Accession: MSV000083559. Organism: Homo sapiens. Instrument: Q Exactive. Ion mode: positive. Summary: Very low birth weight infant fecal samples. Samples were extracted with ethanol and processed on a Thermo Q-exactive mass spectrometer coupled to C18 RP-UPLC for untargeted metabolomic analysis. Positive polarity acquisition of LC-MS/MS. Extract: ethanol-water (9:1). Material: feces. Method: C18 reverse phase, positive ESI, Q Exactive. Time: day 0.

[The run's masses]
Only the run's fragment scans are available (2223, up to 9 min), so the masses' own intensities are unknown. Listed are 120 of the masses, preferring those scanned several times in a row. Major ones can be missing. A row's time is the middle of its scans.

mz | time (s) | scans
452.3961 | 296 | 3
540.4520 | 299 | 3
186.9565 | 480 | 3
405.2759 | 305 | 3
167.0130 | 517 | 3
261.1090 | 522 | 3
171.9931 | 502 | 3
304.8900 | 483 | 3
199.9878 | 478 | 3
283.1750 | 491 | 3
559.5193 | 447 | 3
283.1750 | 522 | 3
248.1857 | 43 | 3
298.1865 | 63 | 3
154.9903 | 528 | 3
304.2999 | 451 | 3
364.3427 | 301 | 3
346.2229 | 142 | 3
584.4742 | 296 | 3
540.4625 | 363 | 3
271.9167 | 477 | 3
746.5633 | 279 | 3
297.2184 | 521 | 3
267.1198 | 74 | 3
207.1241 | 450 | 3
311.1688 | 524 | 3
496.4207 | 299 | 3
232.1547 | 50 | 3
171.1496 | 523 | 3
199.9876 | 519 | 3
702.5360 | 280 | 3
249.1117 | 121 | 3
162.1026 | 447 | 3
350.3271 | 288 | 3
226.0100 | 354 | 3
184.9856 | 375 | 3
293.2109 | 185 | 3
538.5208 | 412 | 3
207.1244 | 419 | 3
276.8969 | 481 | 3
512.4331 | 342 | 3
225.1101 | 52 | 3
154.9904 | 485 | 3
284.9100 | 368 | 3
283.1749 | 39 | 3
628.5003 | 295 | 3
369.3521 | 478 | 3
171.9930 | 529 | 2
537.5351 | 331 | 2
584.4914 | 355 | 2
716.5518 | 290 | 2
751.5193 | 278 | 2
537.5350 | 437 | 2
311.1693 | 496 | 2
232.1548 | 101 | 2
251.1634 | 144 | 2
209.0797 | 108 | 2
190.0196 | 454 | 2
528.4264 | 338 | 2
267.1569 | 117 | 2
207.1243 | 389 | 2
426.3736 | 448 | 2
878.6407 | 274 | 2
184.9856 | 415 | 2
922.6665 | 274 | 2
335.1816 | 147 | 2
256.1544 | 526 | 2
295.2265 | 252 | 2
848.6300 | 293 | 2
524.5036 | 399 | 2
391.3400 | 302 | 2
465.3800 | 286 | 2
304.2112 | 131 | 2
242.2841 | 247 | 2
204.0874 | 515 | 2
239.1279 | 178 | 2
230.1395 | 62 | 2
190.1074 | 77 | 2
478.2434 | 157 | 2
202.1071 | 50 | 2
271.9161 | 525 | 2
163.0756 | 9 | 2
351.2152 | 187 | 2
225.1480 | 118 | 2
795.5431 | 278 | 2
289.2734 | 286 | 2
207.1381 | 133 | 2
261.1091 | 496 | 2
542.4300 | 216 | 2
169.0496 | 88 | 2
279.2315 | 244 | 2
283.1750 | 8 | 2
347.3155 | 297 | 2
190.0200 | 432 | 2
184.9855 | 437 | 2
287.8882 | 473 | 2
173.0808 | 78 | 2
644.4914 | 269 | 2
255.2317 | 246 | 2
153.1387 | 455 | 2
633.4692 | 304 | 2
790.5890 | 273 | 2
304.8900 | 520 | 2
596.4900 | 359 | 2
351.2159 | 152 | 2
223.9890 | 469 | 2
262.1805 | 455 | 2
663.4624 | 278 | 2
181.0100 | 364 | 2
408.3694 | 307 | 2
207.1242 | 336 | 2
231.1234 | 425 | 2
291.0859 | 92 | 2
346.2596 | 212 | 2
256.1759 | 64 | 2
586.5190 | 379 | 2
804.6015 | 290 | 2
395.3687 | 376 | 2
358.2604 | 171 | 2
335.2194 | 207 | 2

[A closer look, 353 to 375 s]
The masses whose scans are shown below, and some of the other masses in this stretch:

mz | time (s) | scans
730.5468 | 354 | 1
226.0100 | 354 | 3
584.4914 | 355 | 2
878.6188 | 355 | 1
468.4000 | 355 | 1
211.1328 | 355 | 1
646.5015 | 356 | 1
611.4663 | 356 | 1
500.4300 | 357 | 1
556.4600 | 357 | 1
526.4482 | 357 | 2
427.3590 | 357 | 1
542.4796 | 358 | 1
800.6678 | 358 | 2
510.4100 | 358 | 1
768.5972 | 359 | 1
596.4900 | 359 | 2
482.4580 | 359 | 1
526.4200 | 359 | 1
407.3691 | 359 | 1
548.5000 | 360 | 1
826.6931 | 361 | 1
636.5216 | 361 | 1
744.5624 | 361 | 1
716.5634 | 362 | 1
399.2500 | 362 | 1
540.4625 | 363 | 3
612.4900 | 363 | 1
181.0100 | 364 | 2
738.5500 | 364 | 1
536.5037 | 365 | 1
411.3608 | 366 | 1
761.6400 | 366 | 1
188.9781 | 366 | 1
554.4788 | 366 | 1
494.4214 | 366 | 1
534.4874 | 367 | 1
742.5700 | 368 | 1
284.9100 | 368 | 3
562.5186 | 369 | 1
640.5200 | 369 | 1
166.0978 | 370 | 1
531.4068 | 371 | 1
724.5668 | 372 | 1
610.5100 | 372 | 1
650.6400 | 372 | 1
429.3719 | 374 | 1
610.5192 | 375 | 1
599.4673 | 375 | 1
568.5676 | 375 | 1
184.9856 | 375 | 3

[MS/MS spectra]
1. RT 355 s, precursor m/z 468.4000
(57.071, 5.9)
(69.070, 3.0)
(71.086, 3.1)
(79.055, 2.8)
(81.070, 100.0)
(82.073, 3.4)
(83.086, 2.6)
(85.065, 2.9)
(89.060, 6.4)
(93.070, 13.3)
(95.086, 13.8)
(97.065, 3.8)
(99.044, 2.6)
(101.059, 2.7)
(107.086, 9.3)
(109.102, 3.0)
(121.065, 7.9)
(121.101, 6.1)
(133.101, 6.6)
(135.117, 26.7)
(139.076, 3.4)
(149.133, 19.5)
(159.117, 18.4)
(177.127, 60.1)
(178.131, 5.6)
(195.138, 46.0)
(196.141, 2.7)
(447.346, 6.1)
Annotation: Small ions: 159.117 C12H15+, 149.133 C11H17+, 135.117 C10H15+, 133.101 C10H13+, 121.101 C9H13+, 107.086 C8H11+, 95.086 C7H11+, 93.070 C7H9+, 89.060 C4H9O2+, 81.070 C6H9+, 57.071 C4H9+. No confident formula. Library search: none.

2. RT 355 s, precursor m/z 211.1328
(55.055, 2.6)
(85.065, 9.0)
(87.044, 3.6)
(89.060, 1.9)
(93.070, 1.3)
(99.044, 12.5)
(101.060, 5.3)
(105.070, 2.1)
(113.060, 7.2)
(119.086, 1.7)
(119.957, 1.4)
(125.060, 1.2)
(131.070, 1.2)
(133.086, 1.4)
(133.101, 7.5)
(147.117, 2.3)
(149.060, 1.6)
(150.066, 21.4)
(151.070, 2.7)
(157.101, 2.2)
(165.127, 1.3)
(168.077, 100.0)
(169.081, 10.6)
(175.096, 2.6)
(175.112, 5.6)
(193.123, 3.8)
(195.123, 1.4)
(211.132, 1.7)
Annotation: Likely formula C12H18O3 ([M+H]+, ion C12H19O3+).

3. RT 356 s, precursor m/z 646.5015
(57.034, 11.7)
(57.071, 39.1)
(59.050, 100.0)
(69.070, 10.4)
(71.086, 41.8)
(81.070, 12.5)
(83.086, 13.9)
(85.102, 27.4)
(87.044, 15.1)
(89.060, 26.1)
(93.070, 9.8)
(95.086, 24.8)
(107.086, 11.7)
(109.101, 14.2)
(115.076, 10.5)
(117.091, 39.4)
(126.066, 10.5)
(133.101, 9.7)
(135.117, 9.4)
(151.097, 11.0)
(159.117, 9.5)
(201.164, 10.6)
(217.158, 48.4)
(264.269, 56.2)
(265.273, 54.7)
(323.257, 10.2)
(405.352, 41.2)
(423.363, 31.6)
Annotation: Small ions: 159.117 C12H15+, 135.117 C10H15+, 109.101 C8H13+, 107.086 C8H11+, 95.086 C7H11+, 93.070 C7H9+, 89.060 C4H9O2+, 87.044 C4H7O2+, 85.102 C6H13+, 83.086 C6H11+, 81.070 C6H9+, 71.086 C5H11+, 69.070 C5H9+, 59.050 C3H7O+, 57.071 C4H9+, 57.034 C3H5O+. Commonly read as 89.060 (polyethylene glycol unit), though other structures fit. No confident formula. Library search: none.

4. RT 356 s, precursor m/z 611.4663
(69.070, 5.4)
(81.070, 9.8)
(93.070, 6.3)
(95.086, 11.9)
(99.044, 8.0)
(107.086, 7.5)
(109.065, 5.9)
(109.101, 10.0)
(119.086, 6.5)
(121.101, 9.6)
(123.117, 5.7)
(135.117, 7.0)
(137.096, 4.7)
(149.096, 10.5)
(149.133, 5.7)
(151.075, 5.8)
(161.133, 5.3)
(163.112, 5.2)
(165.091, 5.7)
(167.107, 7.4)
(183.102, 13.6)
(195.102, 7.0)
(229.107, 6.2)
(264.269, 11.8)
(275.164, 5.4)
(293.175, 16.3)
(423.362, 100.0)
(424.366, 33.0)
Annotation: Tentative composition C39H63O5+. The call may need more than this one scan. Confidence 0.58.
Peaks:
- 69.070 C5H9+
- 81.070 C6H9+
- 93.070 C7H9+
- 95.086 C7H11+
- 99.044 C5H7O2+
- 107.086 C8H11+
- 109.065 C7H9O+
- 109.101 C8H13+
- 119.086 C9H11+
- 121.101 C9H13+
- 123.117 C9H15+
- 135.117 C10H15+
- 137.096 C9H13O+
- 149.096 C10H13O+
- 149.133 C11H17+
- 151.075 C9H11O2+
- 161.133 C12H17+
- 163.112 C11H15O+
- 165.091 C10H13O2+
- 167.107 C10H15O2+
- 183.102 C10H15O3+
- 195.102 C11H15O3+
- 229.107 C11H17O5+
- 275.164 C17H23O3+
- 293.175 C17H25O4+
- 423.362 C30H47O+ (C9H16O4 lost)

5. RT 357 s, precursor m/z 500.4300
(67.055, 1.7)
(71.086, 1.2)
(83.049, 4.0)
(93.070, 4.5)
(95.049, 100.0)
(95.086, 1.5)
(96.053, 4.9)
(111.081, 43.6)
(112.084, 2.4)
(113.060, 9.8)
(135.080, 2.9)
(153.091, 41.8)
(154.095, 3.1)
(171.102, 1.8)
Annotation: Ranked ion formulas (unconfirmed): C29H58NO5+ 0.75. Assuming C29H58NO5+: fragments: 153.091 C9H13O2+, 113.060 C6H9O2+, 111.081 C7H11O+, 95.049 C6H7O+, 93.070 C7H9+, 83.049 C5H7O+. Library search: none.

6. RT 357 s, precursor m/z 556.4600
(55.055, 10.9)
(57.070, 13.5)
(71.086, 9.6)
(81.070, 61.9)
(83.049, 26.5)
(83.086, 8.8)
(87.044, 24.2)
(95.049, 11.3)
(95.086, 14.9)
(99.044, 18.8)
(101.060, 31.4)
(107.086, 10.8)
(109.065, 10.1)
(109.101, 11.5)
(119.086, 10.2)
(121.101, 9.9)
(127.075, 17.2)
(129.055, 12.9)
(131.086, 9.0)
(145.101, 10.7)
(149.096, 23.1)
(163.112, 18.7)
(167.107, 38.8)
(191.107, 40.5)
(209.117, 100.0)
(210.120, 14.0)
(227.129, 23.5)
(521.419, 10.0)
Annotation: Likely formula C32H58O6 ([M+NH4]+, ion C32H62NO6+). Confidence 0.83.
Peaks:
- 55.055 C4H7+
- 57.070 C4H9+
- 71.086 C5H11+
- 81.070 C6H9+
- 83.049 C5H7O+
- 83.086 C6H11+
- 87.044 C4H7O2+
- 95.049 C6H7O+
- 95.086 C7H11+
- 99.044 C5H7O2+
- 101.060 C5H9O2+
- 107.086 C8H11+
- 109.065 C7H9O+
- 109.101 C8H13+
- 119.086 C9H11+
- 121.101 C9H13+
- 127.075 C7H11O2+
- 129.055 C6H9O3+
- 131.086 C10H11+
- 145.101 C11H13+
- 149.096 C10H13O+
- 163.112 C11H15O+
- 167.107 C10H15O2+
- 191.107 C12H15O2+
- 209.117 C12H17O3+
- 227.129 C12H19O4+
- 521.419 C32H57O5+ (H2O + NH3 lost)

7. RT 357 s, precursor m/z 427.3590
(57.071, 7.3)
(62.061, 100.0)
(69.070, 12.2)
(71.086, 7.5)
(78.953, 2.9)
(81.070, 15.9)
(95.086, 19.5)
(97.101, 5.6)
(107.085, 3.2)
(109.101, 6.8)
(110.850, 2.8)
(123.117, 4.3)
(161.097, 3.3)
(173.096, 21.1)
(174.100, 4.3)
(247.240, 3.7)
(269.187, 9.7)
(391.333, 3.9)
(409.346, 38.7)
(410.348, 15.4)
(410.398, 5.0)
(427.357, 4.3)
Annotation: Composition C29H47O2+; not identified further. This scan alone may not settle the call. Much of the strong signal is not assigned to this ion.

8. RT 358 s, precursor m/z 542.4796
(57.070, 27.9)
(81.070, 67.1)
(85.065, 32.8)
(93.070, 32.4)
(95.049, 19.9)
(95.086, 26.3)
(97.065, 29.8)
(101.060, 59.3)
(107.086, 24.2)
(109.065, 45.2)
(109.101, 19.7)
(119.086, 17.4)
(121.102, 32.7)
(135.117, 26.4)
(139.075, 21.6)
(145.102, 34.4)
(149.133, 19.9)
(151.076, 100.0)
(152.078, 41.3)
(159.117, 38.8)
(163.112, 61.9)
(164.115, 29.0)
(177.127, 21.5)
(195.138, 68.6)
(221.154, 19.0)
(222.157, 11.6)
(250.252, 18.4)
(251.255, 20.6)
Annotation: Ranked ion formulas (unconfirmed): C32H64NO5+ 0.68. Top candidate: [M+NH4]+ of C32H60O5. Assuming C32H64NO5+: assigned product ions: 250.252 C17H32N+, 221.154 C14H21O2+, 195.138 C12H19O2+, 177.127 C12H17O+, 163.112 C11H15O+, 159.117 C12H15+, 151.076 C9H11O2+, 149.133 C11H17+, 145.102 C11H13+, 139.075 C8H11O2+, 135.117 C10H15+, 121.102 C9H13+, 119.086 C9H11+, 109.101 C8H13+, 109.065 C7H9O+, 107.086 C8H11+, 101.060 C5H9O2+, 97.065 C6H9O+, 95.086 C7H11+, 95.049 C6H7O+, 93.070 C7H9+, 85.065 C5H9O+, 81.070 C6H9+, 57.070 C4H9+. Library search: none.

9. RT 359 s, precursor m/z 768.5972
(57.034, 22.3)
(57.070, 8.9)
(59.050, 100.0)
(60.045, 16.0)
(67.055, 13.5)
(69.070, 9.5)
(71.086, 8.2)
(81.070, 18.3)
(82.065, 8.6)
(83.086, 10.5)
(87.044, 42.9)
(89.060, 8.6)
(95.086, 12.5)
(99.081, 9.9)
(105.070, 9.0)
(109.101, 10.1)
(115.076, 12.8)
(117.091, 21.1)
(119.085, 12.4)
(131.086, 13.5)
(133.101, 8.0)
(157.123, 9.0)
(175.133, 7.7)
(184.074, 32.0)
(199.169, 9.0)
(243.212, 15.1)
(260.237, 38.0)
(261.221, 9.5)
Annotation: Small ions: 133.101 C10H13+, 131.086 C10H11+, 119.085 C9H11+, 109.101 C8H13+, 105.070 C8H9+, 95.086 C7H11+, 89.060 C4H9O2+, 87.044 C4H7O2+, 83.086 C6H11+, 82.065 C5H8N+, 81.070 C6H9+, 71.086 C5H11+, 69.070 C5H9+, 67.055 C5H7+, 60.045 C2H6NO+, 59.050 C3H7O+, 57.070 C4H9+, 57.034 C3H5O+. No confident formula. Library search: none.

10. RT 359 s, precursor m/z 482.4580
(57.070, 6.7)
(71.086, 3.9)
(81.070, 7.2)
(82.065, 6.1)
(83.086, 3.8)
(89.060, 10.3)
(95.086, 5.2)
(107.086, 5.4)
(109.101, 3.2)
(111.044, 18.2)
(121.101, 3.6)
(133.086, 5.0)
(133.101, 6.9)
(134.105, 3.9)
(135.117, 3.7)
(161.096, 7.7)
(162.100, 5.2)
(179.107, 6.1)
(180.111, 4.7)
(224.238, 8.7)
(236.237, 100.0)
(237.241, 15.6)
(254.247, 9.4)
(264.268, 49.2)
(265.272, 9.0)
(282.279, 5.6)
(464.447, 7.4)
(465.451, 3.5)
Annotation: Level 3: Cer 30:1;O2 | C30H59NO3 | [M+H]+.
Peaks:
- 57.070 C4H9+
- 81.070 C6H9+
- 82.065 C5H8N+
- 95.086 C7H11+
- 107.086 C8H11+
- 111.044 C6H7O2+
- 133.101 C10H13+
- 161.096 C11H13O+
- 179.107 C11H15O2+
- 224.238 C15H30N+
- 236.237 C16H30N+
- 254.247 C16H32NO+
- 264.268 C18H34N+
- 282.279 C18H36NO+
- 464.447 C30H58NO2+ (H2O lost)

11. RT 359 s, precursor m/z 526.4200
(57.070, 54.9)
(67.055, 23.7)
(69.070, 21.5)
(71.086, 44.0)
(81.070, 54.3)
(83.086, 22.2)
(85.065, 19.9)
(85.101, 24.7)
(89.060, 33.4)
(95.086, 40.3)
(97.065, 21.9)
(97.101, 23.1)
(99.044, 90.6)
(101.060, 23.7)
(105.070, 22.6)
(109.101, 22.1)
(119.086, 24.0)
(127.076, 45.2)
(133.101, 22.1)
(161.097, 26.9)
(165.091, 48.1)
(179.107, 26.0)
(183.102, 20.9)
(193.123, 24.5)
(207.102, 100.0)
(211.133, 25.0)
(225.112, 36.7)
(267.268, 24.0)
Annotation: Comes out with scan 10, and together they fit one molecule, C30H59NO3, as [M+H]+ there and [M+2Na-H]+ here. From this scan alone: Small ions: 133.101 C10H13+, 119.086 C9H11+, 109.101 C8H13+, 105.070 C8H9+, 97.101 C7H13+, 95.086 C7H11+, 89.060 C4H9O2+, 85.101 C6H13+, 83.086 C6H11+, 81.070 C6H9+, 71.086 C5H11+, 69.070 C5H9+, 67.055 C5H7+, 57.070 C4H9+. Commonly read as 89.060 (polyethylene glycol unit), though other structures fit. No confident formula. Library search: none.

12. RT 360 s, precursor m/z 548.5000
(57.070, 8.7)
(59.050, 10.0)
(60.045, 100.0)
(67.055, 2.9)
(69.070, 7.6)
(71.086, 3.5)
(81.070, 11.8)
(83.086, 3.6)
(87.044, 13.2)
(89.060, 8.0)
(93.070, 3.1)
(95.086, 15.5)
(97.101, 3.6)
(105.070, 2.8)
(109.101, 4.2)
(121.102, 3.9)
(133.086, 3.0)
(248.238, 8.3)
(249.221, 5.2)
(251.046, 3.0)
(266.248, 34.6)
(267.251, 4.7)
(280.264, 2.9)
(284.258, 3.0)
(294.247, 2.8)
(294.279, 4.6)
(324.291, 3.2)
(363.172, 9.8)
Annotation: Ranked ion formulas (unconfirmed): C35H66NO3+ 0.77. Top candidate: [M+H]+ of C35H65NO3. Assuming C35H66NO3+: fragments: 294.279 C19H36NO+, 266.248 C17H32NO+, 249.221 C17H29O+, 248.238 C17H30N+, 109.101 C8H13+, 95.086 C7H11+, 87.044 C4H7O2+, 81.070 C6H9+, 69.070 C5H9+, 60.045 C2H6NO+, 59.050 C3H7O+, 57.070 C4H9+. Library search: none.

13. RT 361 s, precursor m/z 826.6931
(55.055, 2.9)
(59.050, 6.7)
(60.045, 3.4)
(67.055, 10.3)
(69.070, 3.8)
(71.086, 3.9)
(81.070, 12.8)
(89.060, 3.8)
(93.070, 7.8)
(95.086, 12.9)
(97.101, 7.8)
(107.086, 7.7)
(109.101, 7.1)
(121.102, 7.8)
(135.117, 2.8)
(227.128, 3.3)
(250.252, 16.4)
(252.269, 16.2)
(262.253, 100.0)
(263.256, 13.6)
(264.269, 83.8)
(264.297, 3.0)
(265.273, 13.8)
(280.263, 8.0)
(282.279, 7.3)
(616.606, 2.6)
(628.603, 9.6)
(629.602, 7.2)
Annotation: Small ions: 121.102 C9H13+, 109.101 C8H13+, 107.086 C8H11+, 97.101 C7H13+, 95.086 C7H11+, 93.070 C7H9+, 81.070 C6H9+, 67.055 C5H7+, 59.050 C3H7O+. No confident formula. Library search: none.

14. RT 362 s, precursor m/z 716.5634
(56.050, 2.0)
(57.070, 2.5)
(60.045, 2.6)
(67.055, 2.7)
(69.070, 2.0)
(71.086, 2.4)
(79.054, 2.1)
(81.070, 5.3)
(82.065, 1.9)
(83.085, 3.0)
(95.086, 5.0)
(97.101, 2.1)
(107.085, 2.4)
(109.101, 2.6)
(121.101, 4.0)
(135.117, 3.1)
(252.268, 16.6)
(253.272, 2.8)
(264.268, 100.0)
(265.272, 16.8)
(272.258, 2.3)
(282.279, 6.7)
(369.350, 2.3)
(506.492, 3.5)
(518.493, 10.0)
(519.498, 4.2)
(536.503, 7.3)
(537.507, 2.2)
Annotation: Probably HexCer 34:1;O3, C40H77NO9, as [M+H]+. Confidence 0.73.
Peaks:
- 81.070 C6H9+
- 95.086 C7H11+
- 252.268 C17H34N+
- 264.268 C18H34N+
- 282.279 C18H36NO+
- 518.493 C34H64NO2+ (C6H14O7 lost)
- 536.503 C34H66NO3+ (C6H12O6 lost)

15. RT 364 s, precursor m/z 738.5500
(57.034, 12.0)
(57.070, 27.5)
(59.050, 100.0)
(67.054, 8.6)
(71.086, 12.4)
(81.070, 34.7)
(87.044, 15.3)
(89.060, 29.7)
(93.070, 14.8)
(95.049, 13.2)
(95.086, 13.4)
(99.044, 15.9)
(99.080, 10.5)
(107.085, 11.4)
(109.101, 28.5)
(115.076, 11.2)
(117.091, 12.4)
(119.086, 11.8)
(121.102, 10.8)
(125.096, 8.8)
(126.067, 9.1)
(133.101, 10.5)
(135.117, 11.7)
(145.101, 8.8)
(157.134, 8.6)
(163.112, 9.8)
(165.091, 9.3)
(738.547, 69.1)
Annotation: Elutes with scan 14, and together they fit one molecule, C40H77NO9, as [M+H]+ there and [M+Na]+ here. Probably HexCer 34:1;O3, C40H77NO9, as [M+Na]+. This ion alone may not settle the call. Confidence 0.86.
Peaks:
- 57.034 C3H5O+
- 57.070 C4H9+
- 59.050 C3H7O+
- 67.054 C5H7+
- 71.086 C5H11+
- 81.070 C6H9+
- 87.044 C4H7O2+
- 93.070 C7H9+
- 95.049 C6H7O+
- 95.086 C7H11+
- 99.044 C5H7O2+
- 99.080 C6H11O+
- 107.085 C8H11+
- 109.101 C8H13+
- 115.076 C6H11O2+
- 117.091 C6H13O2+
- 119.086 C9H11+
- 121.102 C9H13+
- 125.096 C8H13O+
- 133.101 C10H13+
- 135.117 C10H15+
- 145.101 C11H13+
- 163.112 C11H15O+
- 165.091 C10H13O2+
- 738.547 precursor

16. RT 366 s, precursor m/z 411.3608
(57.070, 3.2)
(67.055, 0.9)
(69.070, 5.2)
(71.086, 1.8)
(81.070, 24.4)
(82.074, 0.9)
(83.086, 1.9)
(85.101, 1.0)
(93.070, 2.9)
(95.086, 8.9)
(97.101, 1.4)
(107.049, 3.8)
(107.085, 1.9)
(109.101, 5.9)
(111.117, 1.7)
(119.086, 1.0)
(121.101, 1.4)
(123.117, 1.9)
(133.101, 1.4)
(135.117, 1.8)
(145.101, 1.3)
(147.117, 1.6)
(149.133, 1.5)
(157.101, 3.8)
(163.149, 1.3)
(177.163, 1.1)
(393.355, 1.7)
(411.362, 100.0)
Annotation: Likely formula C29H46O ([M+H]+, ion C29H47O+). Confidence 0.81. Class: Steroids and steroid derivatives.
Peaks:
- 57.070 C4H9+
- 69.070 C5H9+
- 71.086 C5H11+
- 81.070 C6H9+
- 83.086 C6H11+
- 85.101 C6H13+
- 93.070 C7H9+
- 95.086 C7H11+
- 97.101 C7H13+
- 107.049 C7H7O+
- 107.085 C8H11+
- 109.101 C8H13+
- 111.117 C8H15+
- 119.086 C9H11+
- 121.101 C9H13+
- 123.117 C9H15+
- 133.101 C10H13+
- 135.117 C10H15+
- 145.101 C11H13+
- 147.117 C11H15+
- 149.133 C11H17+
- 157.101 C12H13+
- 163.149 C12H19+
- 177.163 C13H21+
- 411.362 precursor
Ranked candidates:
- Stigmasta-3,5-dien-7-one, CCC(CCC(C)C1CCC2C3C(=O)C=C4C=CCCC4(C)C3CCC12C)C(C)C as [M+H]+: 0.32
- CCC(CCC(C)C1CCC2C3C(=O)C=C4CC(O)CCC4(C)C3CCC12C)C(C)C as [M+H-H2O]+: 0.06
- Stigmasta-4,6-dien-3-one, CCC(CCC(C)C1CCC2C3C=CC4=CC(=O)CCC4(C)C3CCC12C)C(C)C as [M+H]+: 0.04
- other: 0.58

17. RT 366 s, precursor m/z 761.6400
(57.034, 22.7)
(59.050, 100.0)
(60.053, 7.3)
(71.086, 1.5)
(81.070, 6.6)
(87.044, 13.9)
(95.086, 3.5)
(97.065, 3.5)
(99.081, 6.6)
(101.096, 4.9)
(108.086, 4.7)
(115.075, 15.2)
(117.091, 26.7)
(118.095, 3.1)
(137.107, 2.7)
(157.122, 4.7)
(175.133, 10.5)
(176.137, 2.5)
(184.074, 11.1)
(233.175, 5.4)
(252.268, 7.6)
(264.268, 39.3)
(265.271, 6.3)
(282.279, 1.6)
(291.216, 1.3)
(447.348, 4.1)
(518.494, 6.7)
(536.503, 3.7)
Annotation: Small ions: 87.044 C4H7O2+, 81.070 C6H9+, 59.050 C3H7O+, 57.034 C3H5O+. No confident formula. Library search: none.

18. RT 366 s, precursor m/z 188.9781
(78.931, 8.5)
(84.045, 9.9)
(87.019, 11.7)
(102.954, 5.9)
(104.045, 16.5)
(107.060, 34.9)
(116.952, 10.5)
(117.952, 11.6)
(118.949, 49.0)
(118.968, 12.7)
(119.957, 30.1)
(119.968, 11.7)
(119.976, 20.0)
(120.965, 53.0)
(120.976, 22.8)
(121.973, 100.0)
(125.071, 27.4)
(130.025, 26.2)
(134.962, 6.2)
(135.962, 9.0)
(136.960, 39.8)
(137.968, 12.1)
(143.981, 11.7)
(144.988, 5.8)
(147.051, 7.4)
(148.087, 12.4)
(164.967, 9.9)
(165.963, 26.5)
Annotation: Reads as inorganic or metal-containing ion. Confidence 0.80.

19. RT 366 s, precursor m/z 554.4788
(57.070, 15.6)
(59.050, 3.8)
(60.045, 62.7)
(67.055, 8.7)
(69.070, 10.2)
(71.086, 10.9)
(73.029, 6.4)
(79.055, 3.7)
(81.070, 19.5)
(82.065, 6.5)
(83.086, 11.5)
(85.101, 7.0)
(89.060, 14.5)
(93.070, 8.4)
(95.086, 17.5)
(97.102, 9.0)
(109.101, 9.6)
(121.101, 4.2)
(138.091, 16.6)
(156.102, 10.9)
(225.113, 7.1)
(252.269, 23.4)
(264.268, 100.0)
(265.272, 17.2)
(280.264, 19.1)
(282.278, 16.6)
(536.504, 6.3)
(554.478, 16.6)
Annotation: Ranked ion formulas (unconfirmed): C33H64NO5+ 0.75. Assuming C33H64NO5+: assigned ions: 282.278 C18H36NO+, 280.264 C18H34NO+, 264.268 C18H34N+, 252.269 C17H34N+, 225.113 C12H17O4+, 156.102 C8H14NO2+, 121.101 C9H13+, 109.101 C8H13+, 97.102 C7H13+, 95.086 C7H11+, 93.070 C7H9+, 85.101 C6H13+, 83.086 C6H11+, 81.070 C6H9+, 73.029 C3H5O2+, 71.086 C5H11+, 69.070 C5H9+, 67.055 C5H7+, 57.070 C4H9+. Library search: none.

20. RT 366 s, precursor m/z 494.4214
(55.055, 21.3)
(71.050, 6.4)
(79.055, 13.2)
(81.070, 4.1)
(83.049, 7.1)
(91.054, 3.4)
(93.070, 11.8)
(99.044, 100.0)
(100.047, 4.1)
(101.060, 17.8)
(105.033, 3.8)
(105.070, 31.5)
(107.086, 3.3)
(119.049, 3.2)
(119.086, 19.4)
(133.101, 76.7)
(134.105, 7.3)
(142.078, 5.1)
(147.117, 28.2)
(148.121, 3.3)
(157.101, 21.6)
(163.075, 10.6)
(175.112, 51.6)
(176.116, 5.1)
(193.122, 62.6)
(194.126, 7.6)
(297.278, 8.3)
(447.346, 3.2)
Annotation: Likely formula C30H52O4 ([M+NH4]+, ion C30H56NO4+). Confidence 0.81.
Peaks:
- 55.055 C4H7+
- 71.050 C4H7O+
- 79.055 C6H7+
- 81.070 C6H9+
- 83.049 C5H7O+
- 93.070 C7H9+
- 99.044 C5H7O2+
- 101.060 C5H9O2+
- 105.070 C8H9+
- 119.086 C9H11+
- 133.101 C10H13+
- 147.117 C11H15+
- 157.101 C12H13+
- 163.075 C10H11O2+
- 175.112 C12H15O+
- 193.122 C12H17O2+
- 297.278 C19H37O2+ (C11H19NO2 lost)

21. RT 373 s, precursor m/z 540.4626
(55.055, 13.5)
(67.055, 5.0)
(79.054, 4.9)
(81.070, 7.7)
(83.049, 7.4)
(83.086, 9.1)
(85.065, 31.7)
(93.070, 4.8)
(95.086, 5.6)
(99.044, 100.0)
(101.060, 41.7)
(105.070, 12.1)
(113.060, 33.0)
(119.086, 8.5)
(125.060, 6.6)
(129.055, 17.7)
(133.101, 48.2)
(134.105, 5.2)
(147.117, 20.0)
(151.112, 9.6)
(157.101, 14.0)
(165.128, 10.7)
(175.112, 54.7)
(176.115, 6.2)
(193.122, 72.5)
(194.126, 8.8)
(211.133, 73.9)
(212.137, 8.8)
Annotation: Tentative composition C32H62NO5+. Confidence 0.58.
Peaks:
- 55.055 C4H7+
- 67.055 C5H7+
- 79.054 C6H7+
- 81.070 C6H9+
- 83.049 C5H7O+
- 83.086 C6H11+
- 85.065 C5H9O+
- 93.070 C7H9+
- 95.086 C7H11+
- 99.044 C5H7O2+
- 101.060 C5H9O2+
- 105.070 C8H9+
- 113.060 C6H9O2+
- 119.086 C9H11+
- 125.060 C7H9O2+
- 129.055 C6H9O3+
- 133.101 C10H13+
- 147.117 C11H15+
- 151.112 C10H15O+
- 157.101 C12H13+
- 165.128 C11H17O+
- 175.112 C12H15O+
- 193.122 C12H17O2+
- 211.133 C12H19O3+

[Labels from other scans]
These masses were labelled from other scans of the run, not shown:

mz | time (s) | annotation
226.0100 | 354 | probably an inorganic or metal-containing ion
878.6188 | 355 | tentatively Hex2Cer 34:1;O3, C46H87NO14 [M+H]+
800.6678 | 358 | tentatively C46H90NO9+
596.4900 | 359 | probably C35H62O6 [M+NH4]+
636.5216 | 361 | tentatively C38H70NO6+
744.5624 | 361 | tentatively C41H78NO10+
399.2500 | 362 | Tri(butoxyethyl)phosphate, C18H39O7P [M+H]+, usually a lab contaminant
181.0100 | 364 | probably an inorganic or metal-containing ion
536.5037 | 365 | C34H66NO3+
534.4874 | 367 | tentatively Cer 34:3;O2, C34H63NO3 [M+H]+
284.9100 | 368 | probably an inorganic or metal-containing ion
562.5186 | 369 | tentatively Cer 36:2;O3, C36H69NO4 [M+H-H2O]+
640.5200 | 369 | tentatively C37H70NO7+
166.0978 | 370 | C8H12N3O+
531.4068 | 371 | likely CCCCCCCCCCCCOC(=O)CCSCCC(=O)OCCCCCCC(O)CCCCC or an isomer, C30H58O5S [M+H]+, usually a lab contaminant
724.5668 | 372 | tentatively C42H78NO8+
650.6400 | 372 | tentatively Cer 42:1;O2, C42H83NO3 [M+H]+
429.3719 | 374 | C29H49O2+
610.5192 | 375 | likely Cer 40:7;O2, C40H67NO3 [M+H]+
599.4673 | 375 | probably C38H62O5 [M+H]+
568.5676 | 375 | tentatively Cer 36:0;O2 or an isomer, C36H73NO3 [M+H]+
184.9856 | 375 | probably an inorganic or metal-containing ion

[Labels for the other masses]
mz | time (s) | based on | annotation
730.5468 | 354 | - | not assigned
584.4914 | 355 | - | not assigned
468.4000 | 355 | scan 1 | not assigned
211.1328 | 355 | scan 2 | probably C12H18O3 [M+H]+
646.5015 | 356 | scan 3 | not assigned
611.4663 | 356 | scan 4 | tentatively C39H63O5+
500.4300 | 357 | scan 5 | not assigned
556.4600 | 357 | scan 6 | probably C32H58O6 [M+NH4]+
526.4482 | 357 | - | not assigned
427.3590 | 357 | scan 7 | probably C29H47O2+ (the spectrum may be mixed)
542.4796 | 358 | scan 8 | not assigned
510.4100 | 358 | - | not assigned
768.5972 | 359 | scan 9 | not assigned
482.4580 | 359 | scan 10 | Cer 30:1;O2, C30H59NO3 [M+H]+
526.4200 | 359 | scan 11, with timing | probably [M+2Na-H]+ of the molecule that gives 482.4580 (Cer 30:1;O2)
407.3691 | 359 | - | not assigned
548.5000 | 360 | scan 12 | not assigned
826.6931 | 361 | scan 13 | not assigned
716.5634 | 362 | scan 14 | likely HexCer 34:1;O3, C40H77NO9 [M+H]+
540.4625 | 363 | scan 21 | tentatively C32H62NO5+
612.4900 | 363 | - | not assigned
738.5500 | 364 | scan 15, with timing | probably [M+Na]+ of the molecule that gives 716.5634 (likely HexCer 34:1;O3)
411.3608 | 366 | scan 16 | probably C29H46O [M+H]+
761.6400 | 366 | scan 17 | not assigned
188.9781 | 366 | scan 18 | probably an inorganic or metal-containing ion
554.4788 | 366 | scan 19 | not assigned
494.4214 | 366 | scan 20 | probably C30H52O4 [M+NH4]+
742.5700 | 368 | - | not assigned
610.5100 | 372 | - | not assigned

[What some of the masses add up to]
- At 359 s, 2 masses probably come from one molecule, Cer 30:1;O2 (C30H59NO3): 482.4580 [M+H]+ and 526.4200 [M+2Na-H]+.
- At 362 s, 2 masses probably come from one molecule, likely HexCer 34:1;O3 (C40H77NO9): 716.5634 [M+H]+ and 738.5500 [M+Na]+.